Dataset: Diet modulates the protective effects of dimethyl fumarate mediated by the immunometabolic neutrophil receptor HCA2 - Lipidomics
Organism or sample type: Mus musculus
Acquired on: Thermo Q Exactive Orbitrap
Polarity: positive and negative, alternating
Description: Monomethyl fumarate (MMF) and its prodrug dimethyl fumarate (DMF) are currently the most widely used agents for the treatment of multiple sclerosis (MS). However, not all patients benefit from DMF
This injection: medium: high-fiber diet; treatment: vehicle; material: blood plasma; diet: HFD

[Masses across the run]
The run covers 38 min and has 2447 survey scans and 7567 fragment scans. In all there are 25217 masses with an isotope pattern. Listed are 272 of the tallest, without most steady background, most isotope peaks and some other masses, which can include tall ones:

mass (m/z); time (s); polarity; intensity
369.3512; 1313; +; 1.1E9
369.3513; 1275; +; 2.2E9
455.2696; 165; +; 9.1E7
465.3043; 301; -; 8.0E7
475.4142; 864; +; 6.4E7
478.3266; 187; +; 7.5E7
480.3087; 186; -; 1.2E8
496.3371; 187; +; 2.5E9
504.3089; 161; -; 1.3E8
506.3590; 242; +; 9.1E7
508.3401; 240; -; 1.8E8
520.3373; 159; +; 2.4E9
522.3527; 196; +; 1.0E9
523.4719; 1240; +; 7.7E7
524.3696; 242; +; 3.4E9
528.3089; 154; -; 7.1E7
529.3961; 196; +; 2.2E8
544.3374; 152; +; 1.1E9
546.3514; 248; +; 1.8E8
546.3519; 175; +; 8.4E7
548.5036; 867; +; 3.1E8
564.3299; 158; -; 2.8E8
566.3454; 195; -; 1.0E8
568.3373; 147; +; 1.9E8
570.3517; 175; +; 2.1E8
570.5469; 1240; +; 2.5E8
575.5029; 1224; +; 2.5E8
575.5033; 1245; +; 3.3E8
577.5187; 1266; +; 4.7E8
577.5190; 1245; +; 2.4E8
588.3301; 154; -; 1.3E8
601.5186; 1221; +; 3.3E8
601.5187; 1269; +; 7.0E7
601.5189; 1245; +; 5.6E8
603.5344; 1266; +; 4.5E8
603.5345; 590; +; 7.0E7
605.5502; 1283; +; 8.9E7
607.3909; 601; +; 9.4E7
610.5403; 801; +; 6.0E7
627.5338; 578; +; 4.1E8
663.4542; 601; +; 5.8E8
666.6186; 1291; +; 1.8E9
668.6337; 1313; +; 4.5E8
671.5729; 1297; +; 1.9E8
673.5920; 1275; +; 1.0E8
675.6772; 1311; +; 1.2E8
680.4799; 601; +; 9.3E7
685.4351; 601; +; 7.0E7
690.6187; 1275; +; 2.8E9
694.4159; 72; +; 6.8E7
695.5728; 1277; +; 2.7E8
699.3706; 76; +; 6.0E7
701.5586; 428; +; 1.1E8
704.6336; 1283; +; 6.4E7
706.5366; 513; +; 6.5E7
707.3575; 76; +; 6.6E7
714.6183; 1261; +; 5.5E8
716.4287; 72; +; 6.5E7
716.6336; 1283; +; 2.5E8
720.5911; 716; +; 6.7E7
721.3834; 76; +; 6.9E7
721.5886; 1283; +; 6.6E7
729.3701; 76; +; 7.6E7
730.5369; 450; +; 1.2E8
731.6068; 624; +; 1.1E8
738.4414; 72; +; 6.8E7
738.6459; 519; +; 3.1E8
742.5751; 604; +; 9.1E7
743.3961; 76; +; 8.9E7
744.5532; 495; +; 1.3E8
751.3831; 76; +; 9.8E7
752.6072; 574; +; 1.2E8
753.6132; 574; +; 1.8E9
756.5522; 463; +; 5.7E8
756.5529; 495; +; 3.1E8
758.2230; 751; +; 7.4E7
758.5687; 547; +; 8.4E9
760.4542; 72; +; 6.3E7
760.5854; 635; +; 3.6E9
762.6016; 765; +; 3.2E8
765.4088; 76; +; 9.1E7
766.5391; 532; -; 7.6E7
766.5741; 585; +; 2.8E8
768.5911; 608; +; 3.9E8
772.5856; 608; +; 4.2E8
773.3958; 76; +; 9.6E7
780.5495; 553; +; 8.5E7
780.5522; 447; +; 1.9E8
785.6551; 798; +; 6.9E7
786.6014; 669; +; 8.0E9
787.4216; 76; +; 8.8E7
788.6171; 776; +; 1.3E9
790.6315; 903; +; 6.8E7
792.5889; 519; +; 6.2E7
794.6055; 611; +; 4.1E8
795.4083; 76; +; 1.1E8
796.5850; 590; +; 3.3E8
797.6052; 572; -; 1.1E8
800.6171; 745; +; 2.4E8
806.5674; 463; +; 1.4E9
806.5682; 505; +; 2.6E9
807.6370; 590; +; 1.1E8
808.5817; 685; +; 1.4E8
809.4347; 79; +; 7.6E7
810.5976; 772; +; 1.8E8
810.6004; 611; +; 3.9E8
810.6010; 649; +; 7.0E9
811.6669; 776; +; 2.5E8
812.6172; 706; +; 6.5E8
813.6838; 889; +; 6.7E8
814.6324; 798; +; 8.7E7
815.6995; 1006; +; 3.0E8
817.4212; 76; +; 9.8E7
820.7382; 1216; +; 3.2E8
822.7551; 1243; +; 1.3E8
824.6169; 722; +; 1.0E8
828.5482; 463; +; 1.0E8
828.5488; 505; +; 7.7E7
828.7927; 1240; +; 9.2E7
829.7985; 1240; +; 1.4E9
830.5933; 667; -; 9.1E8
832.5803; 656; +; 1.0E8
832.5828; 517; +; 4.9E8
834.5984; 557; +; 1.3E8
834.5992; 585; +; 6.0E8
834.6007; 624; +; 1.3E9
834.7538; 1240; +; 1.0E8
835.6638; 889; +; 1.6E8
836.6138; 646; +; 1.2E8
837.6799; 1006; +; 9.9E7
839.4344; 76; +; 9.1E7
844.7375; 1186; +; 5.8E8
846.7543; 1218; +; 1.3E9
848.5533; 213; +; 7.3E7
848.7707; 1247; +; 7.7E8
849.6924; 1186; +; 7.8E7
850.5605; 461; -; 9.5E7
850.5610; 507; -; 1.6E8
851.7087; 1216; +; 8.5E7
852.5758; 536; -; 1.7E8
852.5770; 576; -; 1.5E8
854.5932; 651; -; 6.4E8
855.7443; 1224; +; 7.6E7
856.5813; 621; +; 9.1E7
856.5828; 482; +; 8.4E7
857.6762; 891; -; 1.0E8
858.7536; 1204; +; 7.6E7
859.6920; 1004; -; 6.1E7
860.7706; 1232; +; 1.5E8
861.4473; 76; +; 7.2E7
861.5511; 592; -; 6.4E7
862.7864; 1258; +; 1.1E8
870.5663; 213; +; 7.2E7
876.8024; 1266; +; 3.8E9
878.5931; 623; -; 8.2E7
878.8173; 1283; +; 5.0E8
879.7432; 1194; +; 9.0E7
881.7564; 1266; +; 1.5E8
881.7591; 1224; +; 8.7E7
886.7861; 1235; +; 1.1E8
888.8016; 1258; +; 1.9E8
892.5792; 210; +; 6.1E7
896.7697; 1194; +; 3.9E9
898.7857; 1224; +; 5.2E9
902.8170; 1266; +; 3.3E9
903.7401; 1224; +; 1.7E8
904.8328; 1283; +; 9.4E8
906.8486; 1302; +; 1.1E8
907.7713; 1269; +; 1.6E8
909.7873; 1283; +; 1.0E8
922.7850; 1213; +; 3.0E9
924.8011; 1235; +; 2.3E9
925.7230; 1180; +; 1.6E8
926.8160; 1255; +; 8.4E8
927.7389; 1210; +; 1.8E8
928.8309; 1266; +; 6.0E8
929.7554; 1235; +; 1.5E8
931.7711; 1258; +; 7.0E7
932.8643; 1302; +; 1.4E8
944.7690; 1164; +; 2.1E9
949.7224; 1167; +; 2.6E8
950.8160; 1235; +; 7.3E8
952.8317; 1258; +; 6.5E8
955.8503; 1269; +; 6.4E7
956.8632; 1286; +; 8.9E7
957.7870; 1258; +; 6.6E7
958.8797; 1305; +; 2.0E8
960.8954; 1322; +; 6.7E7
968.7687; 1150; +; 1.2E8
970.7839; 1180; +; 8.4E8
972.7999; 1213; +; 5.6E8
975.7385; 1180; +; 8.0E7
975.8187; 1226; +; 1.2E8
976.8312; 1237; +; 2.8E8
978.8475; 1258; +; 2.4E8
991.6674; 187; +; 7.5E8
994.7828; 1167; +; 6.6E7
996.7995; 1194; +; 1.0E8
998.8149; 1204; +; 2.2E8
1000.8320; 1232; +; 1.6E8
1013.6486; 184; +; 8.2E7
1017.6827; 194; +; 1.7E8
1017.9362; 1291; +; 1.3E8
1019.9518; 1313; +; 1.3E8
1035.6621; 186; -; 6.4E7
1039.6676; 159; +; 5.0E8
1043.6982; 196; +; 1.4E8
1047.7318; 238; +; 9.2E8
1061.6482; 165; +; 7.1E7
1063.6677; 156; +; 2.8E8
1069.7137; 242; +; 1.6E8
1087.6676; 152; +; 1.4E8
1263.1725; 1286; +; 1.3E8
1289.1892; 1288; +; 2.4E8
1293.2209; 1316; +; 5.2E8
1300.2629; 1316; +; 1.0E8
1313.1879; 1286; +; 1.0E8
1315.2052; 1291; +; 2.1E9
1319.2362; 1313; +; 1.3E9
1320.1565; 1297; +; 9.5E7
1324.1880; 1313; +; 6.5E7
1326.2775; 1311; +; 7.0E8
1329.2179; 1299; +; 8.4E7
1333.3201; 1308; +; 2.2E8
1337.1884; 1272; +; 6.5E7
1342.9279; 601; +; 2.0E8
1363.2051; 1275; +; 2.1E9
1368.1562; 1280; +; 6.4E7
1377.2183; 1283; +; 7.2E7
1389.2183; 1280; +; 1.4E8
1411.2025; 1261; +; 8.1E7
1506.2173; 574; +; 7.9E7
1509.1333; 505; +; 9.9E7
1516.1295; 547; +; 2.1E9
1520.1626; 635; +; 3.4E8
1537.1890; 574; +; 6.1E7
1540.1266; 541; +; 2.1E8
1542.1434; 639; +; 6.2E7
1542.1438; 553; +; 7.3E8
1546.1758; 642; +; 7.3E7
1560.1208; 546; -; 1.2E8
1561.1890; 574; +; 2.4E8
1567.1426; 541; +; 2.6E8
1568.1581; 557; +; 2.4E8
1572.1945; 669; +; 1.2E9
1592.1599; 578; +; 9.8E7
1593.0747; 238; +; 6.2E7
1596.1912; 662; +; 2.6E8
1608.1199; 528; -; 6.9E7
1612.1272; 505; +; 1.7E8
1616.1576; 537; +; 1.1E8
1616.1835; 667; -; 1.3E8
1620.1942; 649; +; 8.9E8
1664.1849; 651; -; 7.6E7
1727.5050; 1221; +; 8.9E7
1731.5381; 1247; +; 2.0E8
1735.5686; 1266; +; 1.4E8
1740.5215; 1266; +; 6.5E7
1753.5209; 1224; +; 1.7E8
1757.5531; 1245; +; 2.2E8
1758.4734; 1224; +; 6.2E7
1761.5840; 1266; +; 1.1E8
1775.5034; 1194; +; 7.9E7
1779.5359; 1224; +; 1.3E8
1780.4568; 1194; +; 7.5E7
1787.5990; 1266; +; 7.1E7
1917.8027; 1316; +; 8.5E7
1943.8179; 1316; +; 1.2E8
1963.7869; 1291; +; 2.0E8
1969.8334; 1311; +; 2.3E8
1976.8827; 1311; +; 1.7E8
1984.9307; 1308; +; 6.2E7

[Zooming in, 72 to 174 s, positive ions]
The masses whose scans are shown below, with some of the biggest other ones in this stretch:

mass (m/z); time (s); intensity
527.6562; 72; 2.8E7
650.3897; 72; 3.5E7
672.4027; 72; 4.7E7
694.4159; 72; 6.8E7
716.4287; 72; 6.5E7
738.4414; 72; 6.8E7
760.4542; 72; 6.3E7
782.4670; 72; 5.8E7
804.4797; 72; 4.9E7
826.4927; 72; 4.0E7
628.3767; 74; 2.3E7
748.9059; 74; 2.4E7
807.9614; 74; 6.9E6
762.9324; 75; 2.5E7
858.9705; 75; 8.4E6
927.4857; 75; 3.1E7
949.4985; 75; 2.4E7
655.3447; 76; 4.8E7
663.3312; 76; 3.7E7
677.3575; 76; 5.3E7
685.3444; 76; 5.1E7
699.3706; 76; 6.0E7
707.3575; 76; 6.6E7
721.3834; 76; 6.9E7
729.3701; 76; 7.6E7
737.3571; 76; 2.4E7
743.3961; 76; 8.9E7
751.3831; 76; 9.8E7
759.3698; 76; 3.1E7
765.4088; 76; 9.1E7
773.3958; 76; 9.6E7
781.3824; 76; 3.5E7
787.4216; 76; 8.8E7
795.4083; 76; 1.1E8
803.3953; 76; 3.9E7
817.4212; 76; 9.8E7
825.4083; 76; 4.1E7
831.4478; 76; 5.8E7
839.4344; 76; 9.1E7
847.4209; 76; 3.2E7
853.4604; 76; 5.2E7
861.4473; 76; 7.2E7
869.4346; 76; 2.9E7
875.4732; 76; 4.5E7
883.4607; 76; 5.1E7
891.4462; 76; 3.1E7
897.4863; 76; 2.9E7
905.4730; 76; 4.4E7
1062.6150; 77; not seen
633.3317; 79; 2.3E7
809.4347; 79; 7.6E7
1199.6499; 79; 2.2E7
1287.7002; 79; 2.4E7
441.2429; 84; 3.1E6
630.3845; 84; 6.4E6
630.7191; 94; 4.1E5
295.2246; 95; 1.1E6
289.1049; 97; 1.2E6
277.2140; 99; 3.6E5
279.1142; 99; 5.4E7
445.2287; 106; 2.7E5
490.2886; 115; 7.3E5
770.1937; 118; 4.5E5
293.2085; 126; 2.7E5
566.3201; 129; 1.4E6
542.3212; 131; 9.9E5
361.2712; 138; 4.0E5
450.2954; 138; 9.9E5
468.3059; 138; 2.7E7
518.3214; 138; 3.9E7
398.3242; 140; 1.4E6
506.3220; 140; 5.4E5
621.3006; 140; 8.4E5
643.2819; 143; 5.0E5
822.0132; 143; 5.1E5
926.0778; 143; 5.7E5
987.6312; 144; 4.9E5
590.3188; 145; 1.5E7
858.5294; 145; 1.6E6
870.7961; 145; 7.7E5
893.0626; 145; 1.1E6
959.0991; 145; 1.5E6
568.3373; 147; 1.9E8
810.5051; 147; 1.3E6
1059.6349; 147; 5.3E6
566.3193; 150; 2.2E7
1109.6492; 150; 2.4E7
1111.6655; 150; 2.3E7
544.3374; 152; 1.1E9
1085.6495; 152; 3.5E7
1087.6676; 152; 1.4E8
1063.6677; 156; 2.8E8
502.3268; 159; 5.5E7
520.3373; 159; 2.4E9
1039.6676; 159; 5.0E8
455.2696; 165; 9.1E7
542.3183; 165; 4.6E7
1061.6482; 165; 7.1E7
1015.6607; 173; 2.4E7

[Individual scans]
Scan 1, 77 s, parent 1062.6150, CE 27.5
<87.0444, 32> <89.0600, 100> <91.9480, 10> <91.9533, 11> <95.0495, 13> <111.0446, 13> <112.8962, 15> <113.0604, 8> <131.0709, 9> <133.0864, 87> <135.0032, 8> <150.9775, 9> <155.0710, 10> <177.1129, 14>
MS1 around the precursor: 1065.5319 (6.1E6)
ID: By mass alone: 89.0600 C4H9O2+, 87.0444 C4H7O2+. No confident formula. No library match.

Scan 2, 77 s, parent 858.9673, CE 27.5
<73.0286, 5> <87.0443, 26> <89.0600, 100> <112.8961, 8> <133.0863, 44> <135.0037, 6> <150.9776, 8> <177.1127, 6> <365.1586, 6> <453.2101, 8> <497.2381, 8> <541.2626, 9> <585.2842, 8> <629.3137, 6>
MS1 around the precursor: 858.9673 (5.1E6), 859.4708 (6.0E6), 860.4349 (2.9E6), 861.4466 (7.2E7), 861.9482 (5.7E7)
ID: By mass alone: 89.0600 C4H9O2+, 87.0443 C4H7O2+, 73.0286 C3H5O2+. No confident formula. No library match.

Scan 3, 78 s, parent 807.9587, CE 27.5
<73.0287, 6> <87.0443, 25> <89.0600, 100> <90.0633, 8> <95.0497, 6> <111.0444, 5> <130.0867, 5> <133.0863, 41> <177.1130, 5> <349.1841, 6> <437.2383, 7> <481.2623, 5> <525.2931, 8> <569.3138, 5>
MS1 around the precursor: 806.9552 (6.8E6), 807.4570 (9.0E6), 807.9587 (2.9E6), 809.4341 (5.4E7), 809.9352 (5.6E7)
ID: By mass alone: 89.0600 C4H9O2+, 87.0443 C4H7O2+, 73.0287 C3H5O2+. No confident formula. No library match.

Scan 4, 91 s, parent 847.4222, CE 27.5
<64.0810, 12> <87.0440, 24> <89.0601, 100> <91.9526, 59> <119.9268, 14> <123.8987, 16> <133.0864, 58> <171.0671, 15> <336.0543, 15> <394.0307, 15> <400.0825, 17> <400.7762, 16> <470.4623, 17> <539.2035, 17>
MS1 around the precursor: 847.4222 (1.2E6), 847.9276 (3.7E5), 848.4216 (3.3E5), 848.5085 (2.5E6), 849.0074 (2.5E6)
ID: By mass alone: 89.0601 C4H9O2+, 87.0440 C4H7O2+. No confident formula. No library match.

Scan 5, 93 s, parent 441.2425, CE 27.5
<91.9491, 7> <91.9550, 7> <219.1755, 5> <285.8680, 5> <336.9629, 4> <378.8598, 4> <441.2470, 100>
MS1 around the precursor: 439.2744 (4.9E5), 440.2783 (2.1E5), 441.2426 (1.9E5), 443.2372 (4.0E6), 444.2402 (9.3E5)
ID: Best ion formula, uncertain: C22H37N2O5S+.

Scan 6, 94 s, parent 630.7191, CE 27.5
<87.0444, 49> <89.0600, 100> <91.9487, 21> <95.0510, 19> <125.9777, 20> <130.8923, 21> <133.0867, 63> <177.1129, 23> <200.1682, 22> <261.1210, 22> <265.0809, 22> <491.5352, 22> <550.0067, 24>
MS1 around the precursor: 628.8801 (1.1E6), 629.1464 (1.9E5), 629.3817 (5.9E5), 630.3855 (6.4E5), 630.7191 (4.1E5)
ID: By mass alone: 89.0600 C4H9O2+, 87.0444 C4H7O2+. No confident formula. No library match. The spectrum may be mixed.

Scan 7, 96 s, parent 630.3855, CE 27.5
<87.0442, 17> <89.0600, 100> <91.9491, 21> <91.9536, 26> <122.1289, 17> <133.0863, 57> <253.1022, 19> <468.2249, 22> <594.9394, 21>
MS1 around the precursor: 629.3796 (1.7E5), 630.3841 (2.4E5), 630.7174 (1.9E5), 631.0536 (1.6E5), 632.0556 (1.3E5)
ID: By mass alone: 89.0600 C4H9O2+, 87.0442 C4H7O2+. No confident formula. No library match. The spectrum may be mixed.

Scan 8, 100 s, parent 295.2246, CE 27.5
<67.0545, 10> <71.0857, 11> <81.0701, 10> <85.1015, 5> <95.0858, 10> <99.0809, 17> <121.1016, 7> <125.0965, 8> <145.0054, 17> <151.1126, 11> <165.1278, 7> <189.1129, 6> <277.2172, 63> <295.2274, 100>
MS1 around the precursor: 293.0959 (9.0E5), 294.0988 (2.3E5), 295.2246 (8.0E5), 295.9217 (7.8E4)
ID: Best ion formula, uncertain: C18H31O3+. (p = 0.84).
Annotated peaks:
  67.0545 C5H7+
  71.0857 C5H11+
  81.0701 C6H9+
  85.1015 C6H13+
  95.0858 C7H11+
  99.0809 C6H11O+
  121.1016 C9H13+
  125.0965 C8H13O+
  151.1126 C10H15O+
  165.1278 C11H17O+
  277.2172 C18H29O2+
  295.2274 precursor

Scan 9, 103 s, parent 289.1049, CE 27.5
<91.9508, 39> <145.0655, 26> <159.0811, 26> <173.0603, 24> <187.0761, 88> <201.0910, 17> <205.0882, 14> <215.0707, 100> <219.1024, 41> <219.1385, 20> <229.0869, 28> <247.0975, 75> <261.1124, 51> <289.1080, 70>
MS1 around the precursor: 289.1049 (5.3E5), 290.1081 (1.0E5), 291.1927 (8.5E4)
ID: Best ion formula, uncertain: C16H17O5+. (p = 0.78).
Annotated peaks:
  145.0655 C10H9O+
  159.0811 C11H11O+
  173.0603 C11H9O2+
  187.0761 C12H11O2+
  201.0910 C13H13O2+
  215.0707 C13H11O3+
  219.1024 C13H15O3+
  229.0869 C14H13O3+
  247.0975 C14H15O4+
  261.1124 C15H17O4+
  289.1080 precursor

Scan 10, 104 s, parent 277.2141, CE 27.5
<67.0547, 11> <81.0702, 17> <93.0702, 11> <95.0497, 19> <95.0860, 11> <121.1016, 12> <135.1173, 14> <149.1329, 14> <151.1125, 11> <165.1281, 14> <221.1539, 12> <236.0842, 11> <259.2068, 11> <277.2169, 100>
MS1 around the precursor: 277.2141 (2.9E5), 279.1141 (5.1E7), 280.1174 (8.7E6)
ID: Best ion formula, uncertain: C18H29O2+. (p = 0.80).
Annotated peaks:
  67.0547 C5H7+
  81.0702 C6H9+
  93.0702 C7H9+
  95.0497 C6H7O+
  95.0860 C7H11+
  121.1016 C9H13+
  135.1173 C10H15+
  149.1329 C11H17+
  151.1125 C10H15O+
  165.1281 C11H17O+
  221.1539 C14H21O2+
  259.2068 C18H27O+
  277.2169 precursor

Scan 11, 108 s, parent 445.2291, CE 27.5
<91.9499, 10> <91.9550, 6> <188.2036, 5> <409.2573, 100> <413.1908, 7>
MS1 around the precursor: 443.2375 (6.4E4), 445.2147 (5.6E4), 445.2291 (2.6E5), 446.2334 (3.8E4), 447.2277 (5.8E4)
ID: Best ion formula, uncertain: C20H39NaO7P+. Another ion of the same compound would help confirm this. Much of the strong signal is not assigned to this ion.

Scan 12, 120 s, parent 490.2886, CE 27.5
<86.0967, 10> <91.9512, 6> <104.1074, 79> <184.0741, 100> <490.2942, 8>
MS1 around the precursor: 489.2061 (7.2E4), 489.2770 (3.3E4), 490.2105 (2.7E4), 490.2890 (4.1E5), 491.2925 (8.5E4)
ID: C24H45NO7P+; most likely C24H44NO7P as [M+H]+. No structure assigned. (p = 0.98).
Annotated peaks:
  86.0967 C5H12N+
  104.1074 C5H14NO+
  184.0741 C5H15NO4P+
  490.2942 precursor

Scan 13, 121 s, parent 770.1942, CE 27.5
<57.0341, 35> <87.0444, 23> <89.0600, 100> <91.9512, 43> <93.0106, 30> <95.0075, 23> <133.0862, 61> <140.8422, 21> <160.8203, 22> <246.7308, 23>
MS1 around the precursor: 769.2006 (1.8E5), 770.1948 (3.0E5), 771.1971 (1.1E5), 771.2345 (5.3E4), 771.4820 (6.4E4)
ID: By mass alone: 89.0600 C4H9O2+, 87.0444 C4H7O2+, 57.0341 C3H5O+. No confident formula. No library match.

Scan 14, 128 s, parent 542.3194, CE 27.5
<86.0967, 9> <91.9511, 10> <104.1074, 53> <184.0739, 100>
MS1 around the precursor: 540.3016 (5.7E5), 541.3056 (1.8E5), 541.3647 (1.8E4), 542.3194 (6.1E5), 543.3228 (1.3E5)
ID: [M+H]+ of LPC 20:5, C28H48NO7P; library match, given at the level the spectrum supports. The chain is known only by its carbons and double bonds.
Annotated peaks:
  86.0967 C5H12N+
  104.1074 C5H14NO+
  184.0739 C5H15NO4P+

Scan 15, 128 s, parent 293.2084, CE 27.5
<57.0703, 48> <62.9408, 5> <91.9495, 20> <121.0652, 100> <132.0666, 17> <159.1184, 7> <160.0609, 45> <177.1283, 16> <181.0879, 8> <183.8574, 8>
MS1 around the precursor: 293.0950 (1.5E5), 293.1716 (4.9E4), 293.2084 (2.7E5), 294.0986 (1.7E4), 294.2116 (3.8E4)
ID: Best ion formula, uncertain: C18H29O3+. (p = 0.63).
Annotated peaks:
  57.0703 C4H9+
  121.0652 C8H9O+
  159.1184 C12H15+
  177.1283 C12H17O+

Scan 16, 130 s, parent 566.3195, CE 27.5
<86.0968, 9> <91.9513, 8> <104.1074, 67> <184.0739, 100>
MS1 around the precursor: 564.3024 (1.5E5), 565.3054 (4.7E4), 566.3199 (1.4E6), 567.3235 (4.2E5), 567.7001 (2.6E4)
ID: Composition C28H50NNaO7P+; not identified further. (p = 0.98).
Annotated peaks:
  86.0968 C5H12N+
  104.1074 C5H14NO+

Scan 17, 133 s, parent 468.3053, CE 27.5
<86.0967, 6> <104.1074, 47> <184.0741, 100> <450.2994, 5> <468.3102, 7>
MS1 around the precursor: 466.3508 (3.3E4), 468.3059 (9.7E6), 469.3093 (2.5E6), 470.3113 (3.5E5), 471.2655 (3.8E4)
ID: LPC 14:0, C22H47NO7P, [M]+ (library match).
Annotated peaks:
  86.0967 C5H12N+
  104.1074 C5H14NO+
  184.0741 C5H15NO4P+
  450.2994 C22H45NO6P+
  468.3102 precursor

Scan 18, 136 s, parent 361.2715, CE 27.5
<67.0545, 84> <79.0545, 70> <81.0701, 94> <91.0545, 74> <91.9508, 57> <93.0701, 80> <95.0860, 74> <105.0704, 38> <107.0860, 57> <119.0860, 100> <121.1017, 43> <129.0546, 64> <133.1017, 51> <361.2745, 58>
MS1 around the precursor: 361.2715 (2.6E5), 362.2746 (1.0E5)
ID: Composition C23H37O3+; not identified further. (p = 1.00).
Annotated peaks:
  67.0545 C5H7+
  79.0545 C6H7+
  81.0701 C6H9+
  91.0545 C7H7+
  93.0701 C7H9+
  95.0860 C7H11+
  105.0704 C8H9+
  107.0860 C8H11+
  119.0860 C9H11+
  121.1017 C9H13+
  129.0546 C6H9O3+
  133.1017 C10H13+
  361.2745 precursor

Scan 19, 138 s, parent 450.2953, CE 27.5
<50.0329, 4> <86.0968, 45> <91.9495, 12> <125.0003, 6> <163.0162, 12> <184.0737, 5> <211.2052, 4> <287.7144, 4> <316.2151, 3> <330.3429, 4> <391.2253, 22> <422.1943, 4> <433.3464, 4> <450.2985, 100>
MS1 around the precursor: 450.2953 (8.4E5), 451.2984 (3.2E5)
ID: Composition C22H45NO6P+; not identified further. (p = 0.98).
Annotated peaks:
  86.0968 C5H12N+
  125.0003 C2H6O4P+
  163.0162 C5H8O4P+
  184.0737 C5H15NO4P+
  211.2052 C14H27O+
  391.2253 C19H36O6P+
  450.2985 precursor

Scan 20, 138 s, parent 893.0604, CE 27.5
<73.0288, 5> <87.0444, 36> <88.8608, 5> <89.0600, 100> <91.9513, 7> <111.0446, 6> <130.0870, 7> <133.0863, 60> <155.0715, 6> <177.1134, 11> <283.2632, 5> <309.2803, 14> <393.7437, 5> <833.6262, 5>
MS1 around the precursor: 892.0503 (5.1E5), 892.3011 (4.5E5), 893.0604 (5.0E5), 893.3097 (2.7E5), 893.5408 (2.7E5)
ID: By mass alone: 155.0715 C8H11O3+, 89.0600 C4H9O2+, 87.0444 C4H7O2+, 73.0288 C3H5O2+. No confident formula. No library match. The spectrum may be mixed.

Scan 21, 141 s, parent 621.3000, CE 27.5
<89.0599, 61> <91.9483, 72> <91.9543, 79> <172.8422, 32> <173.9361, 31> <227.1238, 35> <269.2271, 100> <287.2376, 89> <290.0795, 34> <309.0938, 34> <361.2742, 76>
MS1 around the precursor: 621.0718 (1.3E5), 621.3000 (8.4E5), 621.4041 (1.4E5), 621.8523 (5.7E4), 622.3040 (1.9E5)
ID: Probably LPI 20:4, C29H49O12P, as [M+H]+. This scan alone may not settle the call. (p = 0.75).
Annotated peaks:
  89.0599 C4H9O2+
  269.2271 C20H29+
  287.2376 C20H31O+
  290.0795 C15H14O6+•
  361.2742 C23H37O3+

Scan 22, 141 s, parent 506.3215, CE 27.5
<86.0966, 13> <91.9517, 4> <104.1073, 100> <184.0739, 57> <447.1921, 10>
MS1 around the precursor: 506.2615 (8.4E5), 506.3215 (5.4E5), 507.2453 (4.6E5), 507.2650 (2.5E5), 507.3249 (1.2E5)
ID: Formula candidates: C25H49NO7P+, score 0.53; C27H44N3O6+, score 0.15. Top candidate: [M+H]+ of C25H48NO7P. Under C25H49NO7P+: fragments: 184.0739 C5H15NO4P+, 104.1073 C5H14NO+, 86.0966 C5H12N+. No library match. The spectrum may be mixed.

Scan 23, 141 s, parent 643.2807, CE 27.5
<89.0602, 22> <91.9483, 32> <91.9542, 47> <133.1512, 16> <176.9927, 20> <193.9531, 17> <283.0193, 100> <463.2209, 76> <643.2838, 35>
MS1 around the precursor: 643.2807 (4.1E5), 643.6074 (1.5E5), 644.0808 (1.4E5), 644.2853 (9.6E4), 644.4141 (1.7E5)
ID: Appears at about the same time as scan 21, and together they fit one molecule, C29H49O12P, as [M+H]+ there and [M+Na]+ here. The ion is then C29H49NaO12P+.

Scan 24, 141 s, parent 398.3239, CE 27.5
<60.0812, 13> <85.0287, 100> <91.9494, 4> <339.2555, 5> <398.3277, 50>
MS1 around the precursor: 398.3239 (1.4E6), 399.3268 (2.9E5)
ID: C23H44NO4+; most likely C23H44NO4 as [M]+. No structure assigned. (p = 0.98).
Annotated peaks:
  60.0812 C3H10N+
  85.0287 C4H5O2+
  339.2555 C20H35O4+
  398.3277 precursor

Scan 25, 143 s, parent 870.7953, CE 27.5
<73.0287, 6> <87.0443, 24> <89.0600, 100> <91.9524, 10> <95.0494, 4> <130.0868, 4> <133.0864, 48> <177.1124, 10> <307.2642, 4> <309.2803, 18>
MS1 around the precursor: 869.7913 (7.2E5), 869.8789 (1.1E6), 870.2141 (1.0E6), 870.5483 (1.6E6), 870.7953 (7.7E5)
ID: By mass alone: 89.0600 C4H9O2+, 87.0443 C4H7O2+, 73.0287 C3H5O2+. No confident formula. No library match. The spectrum may be mixed.

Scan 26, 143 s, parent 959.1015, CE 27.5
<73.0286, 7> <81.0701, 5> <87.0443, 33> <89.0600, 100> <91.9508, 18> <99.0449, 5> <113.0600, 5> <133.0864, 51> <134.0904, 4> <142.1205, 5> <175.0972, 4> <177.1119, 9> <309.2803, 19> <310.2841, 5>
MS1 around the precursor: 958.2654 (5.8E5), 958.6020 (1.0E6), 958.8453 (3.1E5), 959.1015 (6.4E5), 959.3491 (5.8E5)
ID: By mass alone: 99.0449 C5H7O2+, 89.0600 C4H9O2+, 87.0443 C4H7O2+, 73.0286 C3H5O2+. No confident formula. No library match. The spectrum may be mixed.

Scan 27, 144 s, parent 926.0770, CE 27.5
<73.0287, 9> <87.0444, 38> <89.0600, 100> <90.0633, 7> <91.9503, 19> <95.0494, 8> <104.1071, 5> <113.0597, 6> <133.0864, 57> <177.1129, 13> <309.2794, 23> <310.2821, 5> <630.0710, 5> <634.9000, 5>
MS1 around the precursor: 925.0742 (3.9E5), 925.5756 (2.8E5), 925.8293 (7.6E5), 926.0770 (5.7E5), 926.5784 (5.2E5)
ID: By mass alone: 104.1071 C5H14NO+, 89.0600 C4H9O2+, 87.0444 C4H7O2+, 73.0287 C3H5O2+. No confident formula. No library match. The spectrum may be mixed.

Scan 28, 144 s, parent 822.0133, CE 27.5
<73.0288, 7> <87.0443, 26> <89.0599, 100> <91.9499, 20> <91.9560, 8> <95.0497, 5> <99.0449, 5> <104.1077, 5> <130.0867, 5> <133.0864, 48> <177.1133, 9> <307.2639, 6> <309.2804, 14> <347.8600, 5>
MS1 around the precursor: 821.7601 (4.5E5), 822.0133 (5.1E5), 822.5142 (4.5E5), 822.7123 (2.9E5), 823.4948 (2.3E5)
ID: By mass alone: 104.1077 C5H14NO+, 89.0599 C4H9O2+, 87.0443 C4H7O2+, 73.0288 C3H5O2+. No confident formula. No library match.

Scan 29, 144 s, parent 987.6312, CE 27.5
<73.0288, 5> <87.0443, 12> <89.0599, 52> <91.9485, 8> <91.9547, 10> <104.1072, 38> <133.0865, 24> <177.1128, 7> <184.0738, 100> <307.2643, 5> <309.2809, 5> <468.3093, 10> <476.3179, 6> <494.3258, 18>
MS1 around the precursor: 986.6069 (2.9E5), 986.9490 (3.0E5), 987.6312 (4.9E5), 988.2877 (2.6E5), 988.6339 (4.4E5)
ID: By mass alone: 104.1072 C5H14NO+, 89.0599 C4H9O2+, 87.0443 C4H7O2+. No confident formula. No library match.

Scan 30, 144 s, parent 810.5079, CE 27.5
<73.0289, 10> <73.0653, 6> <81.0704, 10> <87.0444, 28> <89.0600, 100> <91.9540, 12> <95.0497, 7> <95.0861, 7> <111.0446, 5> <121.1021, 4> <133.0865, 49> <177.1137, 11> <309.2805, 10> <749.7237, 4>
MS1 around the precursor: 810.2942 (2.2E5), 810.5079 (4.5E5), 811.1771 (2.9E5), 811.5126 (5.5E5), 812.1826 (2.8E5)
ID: By mass alone: 95.0861 C7H11+, 89.0600 C4H9O2+, 87.0444 C4H7O2+, 81.0704 C6H9+, 73.0289 C3H5O2+. No confident formula. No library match.

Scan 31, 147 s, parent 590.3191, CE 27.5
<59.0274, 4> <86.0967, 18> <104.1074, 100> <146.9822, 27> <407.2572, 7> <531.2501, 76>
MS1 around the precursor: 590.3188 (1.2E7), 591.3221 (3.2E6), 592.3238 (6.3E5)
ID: A weak lead: LPC 22:6, C30H50NO7P, [M+Na]+. (p = 0.68).
Annotated peaks:
  86.0967 C5H12N+
  104.1074 C5H14NO+
  146.9822 C2H5NaO4P+
  531.2501 C27H41NaO7P+

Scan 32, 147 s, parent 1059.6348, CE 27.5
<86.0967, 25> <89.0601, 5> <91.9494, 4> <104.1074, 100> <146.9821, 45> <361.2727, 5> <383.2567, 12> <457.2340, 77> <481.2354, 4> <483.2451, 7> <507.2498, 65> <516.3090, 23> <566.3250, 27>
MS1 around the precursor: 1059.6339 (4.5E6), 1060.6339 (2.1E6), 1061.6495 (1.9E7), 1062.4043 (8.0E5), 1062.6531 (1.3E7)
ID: Best ion formula, uncertain: C54H97N2O14P2+. Another ion of the same compound would help confirm this. (p = 0.54).
Annotated peaks:
  86.0967 C5H12N+
  104.1074 C5H14NO+

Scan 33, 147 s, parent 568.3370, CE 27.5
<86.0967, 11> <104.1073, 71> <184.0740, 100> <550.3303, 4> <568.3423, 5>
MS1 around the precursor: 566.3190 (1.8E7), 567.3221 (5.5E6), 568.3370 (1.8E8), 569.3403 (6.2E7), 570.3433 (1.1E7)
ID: Appears at about the same time as scan 31, and together they fit one molecule, C30H50NO7P, as [M+Na]+ there and [M+H]+ here. LPC 22:6, C30H50NO7P, [M+H]+; lysophosphatidylcholine by its class-specific fragments. Double-bond position and branching are not determined.
Annotated peaks:
  86.0967 C5H12N+
  104.1073 C5H14NO+
  184.0740 C5H15NO4P+
  550.3303 C30H49NO6P+
  568.3423 precursor

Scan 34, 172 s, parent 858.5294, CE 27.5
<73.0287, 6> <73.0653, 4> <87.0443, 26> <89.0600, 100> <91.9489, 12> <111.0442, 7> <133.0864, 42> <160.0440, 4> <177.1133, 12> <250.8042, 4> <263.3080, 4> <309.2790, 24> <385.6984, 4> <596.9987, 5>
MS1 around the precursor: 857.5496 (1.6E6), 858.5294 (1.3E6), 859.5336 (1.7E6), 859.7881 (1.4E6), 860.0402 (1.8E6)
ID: By mass alone: 89.0600 C4H9O2+, 87.0443 C4H7O2+, 73.0287 C3H5O2+. No confident formula. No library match. The spectrum may be mixed.

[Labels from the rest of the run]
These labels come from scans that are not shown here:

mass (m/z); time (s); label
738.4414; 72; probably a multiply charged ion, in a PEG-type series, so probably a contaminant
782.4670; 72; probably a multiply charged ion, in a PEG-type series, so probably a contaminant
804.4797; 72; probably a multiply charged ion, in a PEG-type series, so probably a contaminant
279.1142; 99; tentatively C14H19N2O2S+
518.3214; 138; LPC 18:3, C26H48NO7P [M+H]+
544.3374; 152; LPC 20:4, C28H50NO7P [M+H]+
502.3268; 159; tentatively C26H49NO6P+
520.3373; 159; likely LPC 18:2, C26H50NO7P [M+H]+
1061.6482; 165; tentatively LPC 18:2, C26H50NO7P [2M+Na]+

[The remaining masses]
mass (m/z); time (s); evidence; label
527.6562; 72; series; probably a PEG-type polymer or detergent, one of a series 44.026 Da apart in neutral mass
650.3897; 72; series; probably a PEG-type polymer or detergent, one of a series 44.026 Da apart in neutral mass
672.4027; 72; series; probably a PEG-type polymer or detergent, one of a series 44.026 Da apart in neutral mass
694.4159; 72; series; probably a PEG-type polymer or detergent, one of a series 44.026 Da apart in neutral mass
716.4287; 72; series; probably a PEG-type polymer or detergent, one of a series 44.026 Da apart in neutral mass
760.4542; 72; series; probably a PEG-type polymer or detergent, one of a series 44.026 Da apart in neutral mass
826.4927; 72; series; probably a PEG-type polymer or detergent, one of a series 44.026 Da apart in neutral mass
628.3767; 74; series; probably a PEG-type polymer or detergent, one of a series 44.026 Da apart in neutral mass
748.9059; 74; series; probably a PEG-type polymer or detergent, one of a series 44.026 Da apart in neutral mass
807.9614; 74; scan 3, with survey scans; probably an isotope peak of 806.9581
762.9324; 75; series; probably a PEG-type polymer or detergent, one of a series 44.026 Da apart in neutral mass
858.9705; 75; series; probably a PEG-type polymer or detergent, one of a series 44.026 Da apart in neutral mass
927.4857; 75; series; probably a PEG-type polymer or detergent, one of a series 44.026 Da apart in neutral mass
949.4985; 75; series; probably a PEG-type polymer or detergent, one of a series 44.026 Da apart in neutral mass
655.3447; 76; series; probably a PEG-type polymer or detergent, one of a series 44.026 Da apart in neutral mass
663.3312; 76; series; probably a PEG-type polymer or detergent, one of a series 44.026 Da apart in neutral mass
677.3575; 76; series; probably a PEG-type polymer or detergent, one of a series 44.026 Da apart in neutral mass
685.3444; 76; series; probably a PEG-type polymer or detergent, one of a series 44.026 Da apart in neutral mass
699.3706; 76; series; probably a PEG-type polymer or detergent, one of a series 44.026 Da apart in neutral mass
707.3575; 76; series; probably a PEG-type polymer or detergent, one of a series 44.026 Da apart in neutral mass
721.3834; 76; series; probably a PEG-type polymer or detergent, one of a series 44.026 Da apart in neutral mass
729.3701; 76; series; probably a PEG-type polymer or detergent, one of a series 44.026 Da apart in neutral mass
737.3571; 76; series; probably a PEG-type polymer or detergent, one of a series 44.026 Da apart in neutral mass
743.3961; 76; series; probably a PEG-type polymer or detergent, one of a series 44.026 Da apart in neutral mass
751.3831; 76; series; probably a PEG-type polymer or detergent, one of a series 44.026 Da apart in neutral mass
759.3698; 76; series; probably a PEG-type polymer or detergent, one of a series 44.026 Da apart in neutral mass
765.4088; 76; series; probably a PEG-type polymer or detergent, one of a series 44.026 Da apart in neutral mass
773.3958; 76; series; probably a PEG-type polymer or detergent, one of a series 44.026 Da apart in neutral mass
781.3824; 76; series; probably a PEG-type polymer or detergent, one of a series 44.026 Da apart in neutral mass
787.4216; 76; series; probably a PEG-type polymer or detergent, one of a series 44.026 Da apart in neutral mass
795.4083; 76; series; probably a PEG-type polymer or detergent, one of a series 44.026 Da apart in neutral mass
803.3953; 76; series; probably a PEG-type polymer or detergent, one of a series 44.026 Da apart in neutral mass
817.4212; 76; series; probably a PEG-type polymer or detergent, one of a series 44.026 Da apart in neutral mass
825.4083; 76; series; probably a PEG-type polymer or detergent, one of a series 44.026 Da apart in neutral mass
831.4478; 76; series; probably a PEG-type polymer or detergent, one of a series 44.026 Da apart in neutral mass
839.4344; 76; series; probably a PEG-type polymer or detergent, one of a series 44.026 Da apart in neutral mass
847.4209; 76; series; probably a PEG-type polymer or detergent, one of a series 44.026 Da apart in neutral mass
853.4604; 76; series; probably a PEG-type polymer or detergent, one of a series 44.026 Da apart in neutral mass
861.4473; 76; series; probably a PEG-type polymer or detergent, one of a series 44.026 Da apart in neutral mass
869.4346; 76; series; probably a PEG-type polymer or detergent, one of a series 44.026 Da apart in neutral mass
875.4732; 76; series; probably a PEG-type polymer or detergent, one of a series 44.026 Da apart in neutral mass
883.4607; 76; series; probably a PEG-type polymer or detergent, one of a series 44.026 Da apart in neutral mass
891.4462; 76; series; probably a PEG-type polymer or detergent, one of a series 44.026 Da apart in neutral mass
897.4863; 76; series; probably a PEG-type polymer or detergent, one of a series 44.026 Da apart in neutral mass
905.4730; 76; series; probably a PEG-type polymer or detergent, one of a series 44.026 Da apart in neutral mass
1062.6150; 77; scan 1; no label
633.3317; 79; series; probably a PEG-type polymer or detergent, one of a series 44.026 Da apart in neutral mass
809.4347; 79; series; probably a PEG-type polymer or detergent, one of a series 44.026 Da apart in neutral mass
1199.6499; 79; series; probably a PEG-type polymer or detergent, one of a series 44.026 Da apart in neutral mass
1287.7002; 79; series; probably a PEG-type polymer or detergent, one of a series 44.026 Da apart in neutral mass
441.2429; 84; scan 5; tentatively C22H37N2O5S+
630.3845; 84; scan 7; no label
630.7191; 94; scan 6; no label
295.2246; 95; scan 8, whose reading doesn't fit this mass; no label
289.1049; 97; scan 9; tentatively C16H17O5+
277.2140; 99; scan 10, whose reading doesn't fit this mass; no label
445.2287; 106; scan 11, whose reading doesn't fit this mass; no label
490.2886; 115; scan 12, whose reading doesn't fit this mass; no label
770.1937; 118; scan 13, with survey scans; probably an isotope peak of 768.1964
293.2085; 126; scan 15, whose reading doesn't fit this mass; no label
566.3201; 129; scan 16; C28H50NNaO7P+
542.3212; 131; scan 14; putatively LPC 20:5, C28H48NO7P [M+H]+
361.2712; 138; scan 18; C23H37O3+
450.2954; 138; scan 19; C22H45NO6P+
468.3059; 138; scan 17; putatively LPC 14:0, C22H47NO7P [M]+
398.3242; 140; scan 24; probably C23H44NO4 [M]+
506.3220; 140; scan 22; no label
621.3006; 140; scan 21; likely LPI 20:4, C29H49O12P [M+H]+
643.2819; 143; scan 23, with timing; probably [M+Na]+ of the molecule that gives 621.3006 (likely LPI 20:4)
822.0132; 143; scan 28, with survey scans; probably an isotope peak of 821.5092
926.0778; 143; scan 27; no label
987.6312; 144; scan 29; no label
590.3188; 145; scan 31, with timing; probably [M+Na]+ of the molecule that gives 568.3373 (LPC 22:6)
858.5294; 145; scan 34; no label
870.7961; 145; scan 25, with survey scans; probably an isotope peak of 870.2903
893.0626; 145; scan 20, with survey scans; probably an isotope peak of 892.5546
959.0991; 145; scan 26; no label
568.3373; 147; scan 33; LPC 22:6, C30H50NO7P [M+H]+
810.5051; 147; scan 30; no label
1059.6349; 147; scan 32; tentatively C54H97N2O14P2+
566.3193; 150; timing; probably [M+Na]+ of the molecule that gives 544.3374 (LPC 20:4)
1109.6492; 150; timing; probably [2M+Na]+ of the molecule that gives 544.3374 (LPC 20:4)
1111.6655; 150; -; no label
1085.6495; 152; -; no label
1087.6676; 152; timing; probably [2M+H]+ of the molecule that gives 544.3374 (LPC 20:4)
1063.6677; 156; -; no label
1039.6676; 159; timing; probably [2M+H]+ of the molecule that gives 520.3373 (likely LPC 18:2)
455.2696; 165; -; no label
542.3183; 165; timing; probably [M+Na]+ of the molecule that gives 1061.6482 (tentatively LPC 18:2)
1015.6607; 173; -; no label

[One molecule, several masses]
- At 140 s, 2 masses probably come from one molecule, likely LPI 20:4 (C29H49O12P): 621.3006 [M+H]+ and 643.2819 [M+Na]+.
- At 147 s, 2 masses probably come from one molecule, LPC 22:6 (C30H50NO7P): 568.3373 [M+H]+ and 590.3188 [M+Na]+.
- At 152 s, 4 masses probably come from one molecule, LPC 20:4 (C28H50NO7P): 544.3374 [M+H]+, 566.3193 [M+Na]+, 1087.6676 [2M+H]+ and 1109.6492 [2M+Na]+.
- At 159 s, 2 masses probably come from one molecule, likely LPC 18:2 (C26H50NO7P): 520.3373 [M+H]+ and 1039.6676 [2M+H]+.
- At 165 s, 2 masses probably come from one molecule, tentatively LPC 18:2 (C26H50NO7P): 1061.6482 [2M+Na]+ and 542.3183 [M+Na]+.